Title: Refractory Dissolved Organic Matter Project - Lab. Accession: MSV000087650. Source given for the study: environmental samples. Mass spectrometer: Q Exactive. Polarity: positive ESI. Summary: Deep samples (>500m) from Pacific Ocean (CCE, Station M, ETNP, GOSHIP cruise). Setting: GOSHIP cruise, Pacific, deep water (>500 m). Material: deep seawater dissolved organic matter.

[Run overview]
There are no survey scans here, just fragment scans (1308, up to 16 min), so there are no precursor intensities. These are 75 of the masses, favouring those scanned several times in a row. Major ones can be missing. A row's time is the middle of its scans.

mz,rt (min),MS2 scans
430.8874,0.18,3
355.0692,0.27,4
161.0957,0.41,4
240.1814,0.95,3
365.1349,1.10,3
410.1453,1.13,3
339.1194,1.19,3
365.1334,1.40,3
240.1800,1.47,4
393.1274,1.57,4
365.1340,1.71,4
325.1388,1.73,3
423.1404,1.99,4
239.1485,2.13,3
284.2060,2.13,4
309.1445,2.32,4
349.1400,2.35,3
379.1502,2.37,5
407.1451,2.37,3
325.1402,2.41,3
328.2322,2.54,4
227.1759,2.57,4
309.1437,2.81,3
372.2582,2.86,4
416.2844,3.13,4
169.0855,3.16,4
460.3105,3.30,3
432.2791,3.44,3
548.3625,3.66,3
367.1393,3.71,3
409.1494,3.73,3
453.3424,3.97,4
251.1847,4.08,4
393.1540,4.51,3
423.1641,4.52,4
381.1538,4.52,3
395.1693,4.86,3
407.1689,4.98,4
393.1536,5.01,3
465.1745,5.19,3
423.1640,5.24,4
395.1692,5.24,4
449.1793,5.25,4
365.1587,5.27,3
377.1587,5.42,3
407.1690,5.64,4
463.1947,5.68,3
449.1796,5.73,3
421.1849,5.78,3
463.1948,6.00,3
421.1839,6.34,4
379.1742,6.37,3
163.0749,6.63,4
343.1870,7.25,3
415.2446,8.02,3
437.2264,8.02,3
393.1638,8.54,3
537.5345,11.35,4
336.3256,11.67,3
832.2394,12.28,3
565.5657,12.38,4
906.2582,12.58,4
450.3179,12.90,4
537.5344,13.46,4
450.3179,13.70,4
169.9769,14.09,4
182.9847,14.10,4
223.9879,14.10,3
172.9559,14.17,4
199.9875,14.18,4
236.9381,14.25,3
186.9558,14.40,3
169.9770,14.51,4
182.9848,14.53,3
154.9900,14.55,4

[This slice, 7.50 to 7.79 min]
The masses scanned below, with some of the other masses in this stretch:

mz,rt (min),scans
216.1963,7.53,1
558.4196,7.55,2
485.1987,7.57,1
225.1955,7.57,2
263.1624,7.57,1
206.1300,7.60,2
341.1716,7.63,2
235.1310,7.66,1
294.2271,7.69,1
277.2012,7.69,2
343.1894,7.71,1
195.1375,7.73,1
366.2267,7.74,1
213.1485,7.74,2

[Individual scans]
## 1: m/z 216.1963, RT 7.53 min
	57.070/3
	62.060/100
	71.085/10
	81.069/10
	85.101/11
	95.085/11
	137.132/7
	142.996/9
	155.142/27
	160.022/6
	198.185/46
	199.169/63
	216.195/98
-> Tentatively NAE 10:0, CCCCCCCCCC(=O)NCCO (C12H25NO2, [M+H]+). Likely class: Organonitrogen compounds.
Chance of each structure for C12H25NO2 [M+H]+: NAE 10:0, CCCCCCCCCC(=O)NCCO, p=0.66; 1-(2-hydroxyethylamino)dec-1-en-2-ol, CCCCCCCCC(O)=CNCCO, p=0.03; something else, p=0.31
Peak assignments: 62.060 C2H8NO+; 71.085 C5H11+; 81.069 C6H9+; 85.101 C6H13+; 95.085 C7H11+; 137.132 C10H17+; 155.142 C10H19O+ (C2H7NO lost); 198.185 C12H24NO+ (H2O lost); 199.169 C12H23O2+ (NH3 lost); 216.195 precursor

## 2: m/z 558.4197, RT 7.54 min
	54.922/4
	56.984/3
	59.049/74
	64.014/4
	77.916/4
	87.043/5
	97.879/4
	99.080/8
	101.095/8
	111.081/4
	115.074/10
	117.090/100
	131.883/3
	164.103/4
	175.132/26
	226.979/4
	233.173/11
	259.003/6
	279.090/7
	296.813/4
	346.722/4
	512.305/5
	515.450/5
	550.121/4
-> Likely PPG (9), CC(O)COC(C)COC(C)COC(C)COC(C)COC(C)COC(C)COC(C)COC(C)CO (C27H56O10, [M+NH4]+). Likely class: Organooxygen compounds.
Chance of each structure for C27H56O10 [M+NH4]+: PPG (9), CC(O)COC(C)COC(C)COC(C)COC(C)COC(C)COC(C)COC(C)COC(C)CO, p=0.90; something else, p=0.10
Peak assignments: 59.049 C3H7O+; 87.043 C4H7O2+; 99.080 C6H11O+; 101.095 C6H13O+; 115.074 C6H11O2+; 117.090 C6H13O2+; 175.132 C9H19O3+; 233.173 C12H25O4+

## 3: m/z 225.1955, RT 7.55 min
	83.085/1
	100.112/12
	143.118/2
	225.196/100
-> [M+H]+ of C13H24N2O: Dicyclohexylurea, O=C(NC1CCCCC1)NC1CCCCC1. Likely class: Organic carbonic acids and derivatives.
Chance of each structure for C13H24N2O [M+H]+: Dicyclohexylurea, O=C(NC1CCCCC1)NC1CCCCC1, p=0.98; something else, p=0.02
Peak assignments: 83.085 C6H11+; 100.112 C6H14N+; 143.118 C7H15N2O+ (C6H10 lost); 225.196 precursor

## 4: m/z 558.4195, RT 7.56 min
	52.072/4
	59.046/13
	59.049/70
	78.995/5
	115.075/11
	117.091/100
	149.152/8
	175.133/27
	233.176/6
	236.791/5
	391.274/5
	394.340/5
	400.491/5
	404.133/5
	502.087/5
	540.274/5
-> Tentatively PPG (9), CC(O)COC(C)COC(C)COC(C)COC(C)COC(C)COC(C)COC(C)COC(C)CO (C27H56O10, [M+NH4]+). Likely class: Organooxygen compounds.
Chance of each structure for C27H56O10 [M+NH4]+: PPG (9), CC(O)COC(C)COC(C)COC(C)COC(C)COC(C)COC(C)COC(C)COC(C)CO, p=0.69; something else, p=0.31
Peak assignments: 59.049 C3H7O+; 115.075 C6H11O2+; 117.091 C6H13O2+; 175.133 C9H19O3+

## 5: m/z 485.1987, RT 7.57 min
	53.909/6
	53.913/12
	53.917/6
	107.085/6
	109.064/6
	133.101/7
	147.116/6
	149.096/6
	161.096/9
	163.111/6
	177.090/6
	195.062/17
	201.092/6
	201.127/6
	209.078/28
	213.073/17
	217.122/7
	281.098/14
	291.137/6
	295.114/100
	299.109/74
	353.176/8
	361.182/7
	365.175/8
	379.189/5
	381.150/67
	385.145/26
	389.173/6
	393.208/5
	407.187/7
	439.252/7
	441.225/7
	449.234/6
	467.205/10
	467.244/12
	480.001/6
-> C21H34NaO11+; most likely C21H34O11 as [M+Na]+. No structure assigned. Likely class: Carboxylic acids and derivatives.
Chance of each structure for C21H34O11 [M+Na]+: COC(=O)CC(C)OC(=O)CC(C)OC(=O)CC(C)OC(=O)CC(C)OC(=O)CC(C)O (in silico), p=0.23; something else, p=0.77
Peak assignments: 107.085 C8H11+; 109.064 C7H9O+; 133.101 C10H13+; 147.116 C11H15+; 149.096 C10H13O+; 161.096 C11H13O+; 163.111 C11H15O+; 177.090 C11H13O2+; 195.062 C8H12NaO4+; 201.127 C14H17O+; 209.078 C9H14NaO4+; 213.073 C8H14NaO5+; 217.122 C14H17O2+; 281.098 C12H18NaO6+; 295.114 C13H20NaO6+; 299.109 C12H20NaO7+; 361.182 C15H30NaO8+; 381.150 C17H26NaO8+; 385.145 C16H26NaO9+

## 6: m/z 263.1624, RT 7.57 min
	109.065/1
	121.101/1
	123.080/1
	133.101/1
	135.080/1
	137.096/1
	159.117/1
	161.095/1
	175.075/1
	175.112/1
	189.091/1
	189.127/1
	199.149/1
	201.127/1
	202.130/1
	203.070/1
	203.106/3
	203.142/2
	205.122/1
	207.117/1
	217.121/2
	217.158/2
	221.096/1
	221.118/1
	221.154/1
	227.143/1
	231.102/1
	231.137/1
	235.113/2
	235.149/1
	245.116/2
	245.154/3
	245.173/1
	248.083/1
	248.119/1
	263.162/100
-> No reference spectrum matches. No formula scored well. Mass differences fit CH4O to 231.137, C2H6O to 217.121, C2H4O2 to 203.142. Fragments with one fitting formula: 135.080 C9H11O+, 133.101 C10H13+, 123.080 C8H11O+, 121.101 C9H13+, 109.065 C7H9O+.

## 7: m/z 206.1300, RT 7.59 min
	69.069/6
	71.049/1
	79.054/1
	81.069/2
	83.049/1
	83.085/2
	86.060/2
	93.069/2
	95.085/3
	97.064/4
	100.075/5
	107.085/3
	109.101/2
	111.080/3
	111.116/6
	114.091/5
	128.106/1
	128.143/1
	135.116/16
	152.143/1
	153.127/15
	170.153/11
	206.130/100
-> Best ion formula, uncertain: C10H21ClNO+.
Peak assignments: 69.069 C5H9+; 81.069 C6H9+; 83.049 C5H7O+; 83.085 C6H11+; 86.060 C4H8NO+; 93.069 C7H9+; 95.085 C7H11+; 97.064 C6H9O+; 100.075 C5H10NO+; 107.085 C8H11+; 109.101 C8H13+; 111.080 C7H11O+; 111.116 C8H15+ (C2H6ClNO lost); 114.091 C6H12NO+ (C4H9Cl lost); 128.106 C7H14NO+ (C3H7Cl lost); 128.143 C8H18N+ (C2H3ClO lost); 170.153 C10H20NO+ (HCl lost); 206.130 precursor

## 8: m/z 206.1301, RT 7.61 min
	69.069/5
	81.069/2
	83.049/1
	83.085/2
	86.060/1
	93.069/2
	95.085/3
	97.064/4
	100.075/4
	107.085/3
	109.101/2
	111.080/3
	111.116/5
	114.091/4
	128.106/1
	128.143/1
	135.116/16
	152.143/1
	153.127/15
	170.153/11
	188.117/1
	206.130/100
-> Best ion formula, uncertain: C10H21ClNO+.
Peak assignments: 69.069 C5H9+; 81.069 C6H9+; 83.085 C6H11+; 86.060 C4H8NO+; 93.069 C7H9+; 95.085 C7H11+; 97.064 C6H9O+; 100.075 C5H10NO+; 107.085 C8H11+; 109.101 C8H13+; 111.080 C7H11O+; 111.116 C8H15+ (C2H6ClNO lost); 114.091 C6H12NO+ (C4H9Cl lost); 128.106 C7H14NO+ (C3H7Cl lost); 128.143 C8H18N+ (C2H3ClO lost); 170.153 C10H20NO+ (HCl lost); 206.130 precursor

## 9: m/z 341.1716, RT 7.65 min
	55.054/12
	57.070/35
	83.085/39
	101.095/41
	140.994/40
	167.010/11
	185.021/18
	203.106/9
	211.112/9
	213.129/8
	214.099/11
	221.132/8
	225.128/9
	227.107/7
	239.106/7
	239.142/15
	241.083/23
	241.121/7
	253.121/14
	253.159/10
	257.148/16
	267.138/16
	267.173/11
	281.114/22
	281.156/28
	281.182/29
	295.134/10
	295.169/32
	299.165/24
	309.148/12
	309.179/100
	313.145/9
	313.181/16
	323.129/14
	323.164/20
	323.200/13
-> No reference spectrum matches. No formula scored well. Fragments with one fitting formula: 101.095 C6H13O+, 83.085 C6H11+, 57.070 C4H9+, 55.054 C4H7+.

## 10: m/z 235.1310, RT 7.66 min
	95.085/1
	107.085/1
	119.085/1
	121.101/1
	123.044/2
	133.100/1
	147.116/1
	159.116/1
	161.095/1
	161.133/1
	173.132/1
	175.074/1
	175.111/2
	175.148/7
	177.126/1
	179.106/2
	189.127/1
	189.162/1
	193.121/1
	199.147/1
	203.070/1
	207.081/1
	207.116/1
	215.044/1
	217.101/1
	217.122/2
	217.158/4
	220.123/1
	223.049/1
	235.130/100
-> Best ion formula, uncertain: C12H20NaO3+. This spectrum alone may not be enough to confirm it.

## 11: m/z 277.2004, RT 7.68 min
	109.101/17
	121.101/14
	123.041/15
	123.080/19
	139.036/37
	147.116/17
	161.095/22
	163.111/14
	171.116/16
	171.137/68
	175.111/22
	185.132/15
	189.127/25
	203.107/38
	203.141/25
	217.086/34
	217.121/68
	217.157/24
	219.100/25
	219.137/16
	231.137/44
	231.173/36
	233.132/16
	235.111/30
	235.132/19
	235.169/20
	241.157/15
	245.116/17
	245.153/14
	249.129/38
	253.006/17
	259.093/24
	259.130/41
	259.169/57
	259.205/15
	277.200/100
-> Best ion formula, uncertain: C14H29O5+. This spectrum alone may not be enough to confirm it.

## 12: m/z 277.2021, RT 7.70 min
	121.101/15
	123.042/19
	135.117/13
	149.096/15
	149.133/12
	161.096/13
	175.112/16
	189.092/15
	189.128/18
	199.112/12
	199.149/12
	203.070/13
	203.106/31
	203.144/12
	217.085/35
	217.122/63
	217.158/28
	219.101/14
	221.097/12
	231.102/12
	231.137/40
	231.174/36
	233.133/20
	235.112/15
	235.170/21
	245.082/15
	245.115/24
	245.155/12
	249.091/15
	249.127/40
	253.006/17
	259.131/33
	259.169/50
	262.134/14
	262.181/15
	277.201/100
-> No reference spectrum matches. No formula scored well.

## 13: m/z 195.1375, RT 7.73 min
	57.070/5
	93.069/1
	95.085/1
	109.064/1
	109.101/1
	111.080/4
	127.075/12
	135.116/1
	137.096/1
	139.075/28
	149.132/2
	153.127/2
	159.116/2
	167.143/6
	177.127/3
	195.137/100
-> The ion is C12H19O2+.
Peak assignments: 57.070 C4H9+; 111.080 C7H11O+ (C5H8O lost); 127.075 C7H11O2+ (C5H8 lost); 139.075 C8H11O2+ (C4H8 lost); 149.132 C11H17+ (CH2O2 lost); 153.127 C10H17O+ (C2H2O lost); 159.116 C12H15+ (2 H2O lost); 167.143 C11H19O+ (CO lost); 177.127 C12H17O+ (H2O lost); 195.137 precursor

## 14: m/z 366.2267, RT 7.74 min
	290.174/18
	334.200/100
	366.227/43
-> C20H32NO5+; most likely C20H31NO5 as [M+H]+. No structure assigned.
Peak assignments: 290.174 C17H24NO3+ (C3H8O2 lost); 334.200 C19H28NO4+ (CH4O lost); 366.227 precursor

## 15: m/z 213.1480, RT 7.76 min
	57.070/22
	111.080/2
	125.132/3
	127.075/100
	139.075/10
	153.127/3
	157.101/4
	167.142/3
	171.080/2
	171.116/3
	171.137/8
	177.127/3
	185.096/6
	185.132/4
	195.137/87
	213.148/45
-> The ion is C12H21O3+.
Peak assignments: 57.070 C4H9+; 127.075 C7H11O2+ (C5H10O lost); 139.075 C8H11O2+ (C4H10O lost); 171.137 C10H19O2+ (C2H2O lost); 195.137 C12H19O2+ (H2O lost); 213.148 precursor

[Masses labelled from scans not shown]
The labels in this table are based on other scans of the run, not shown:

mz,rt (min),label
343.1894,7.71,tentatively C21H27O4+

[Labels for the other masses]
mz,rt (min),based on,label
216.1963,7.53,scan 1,"tentatively NAE 10:0, C12H25NO2 [M+H]+"
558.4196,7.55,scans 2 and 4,"likely PPG (9), C27H56O10 [M+NH4]+, usually a lab contaminant"
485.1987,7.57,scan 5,probably C21H34O11 [M+Na]+
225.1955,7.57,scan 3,"Dicyclohexylurea, C13H24N2O [M+H]+, usually a lab contaminant"
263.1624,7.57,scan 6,unlabelled
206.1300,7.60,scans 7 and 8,tentatively C10H21ClNO+
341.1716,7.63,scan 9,unlabelled
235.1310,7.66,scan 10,tentatively C12H20NaO3+
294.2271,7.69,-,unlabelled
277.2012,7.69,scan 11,tentatively C14H29O5+
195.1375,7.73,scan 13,C12H19O2+
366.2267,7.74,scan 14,probably C20H31NO5 [M+H]+
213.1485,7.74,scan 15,C12H21O3+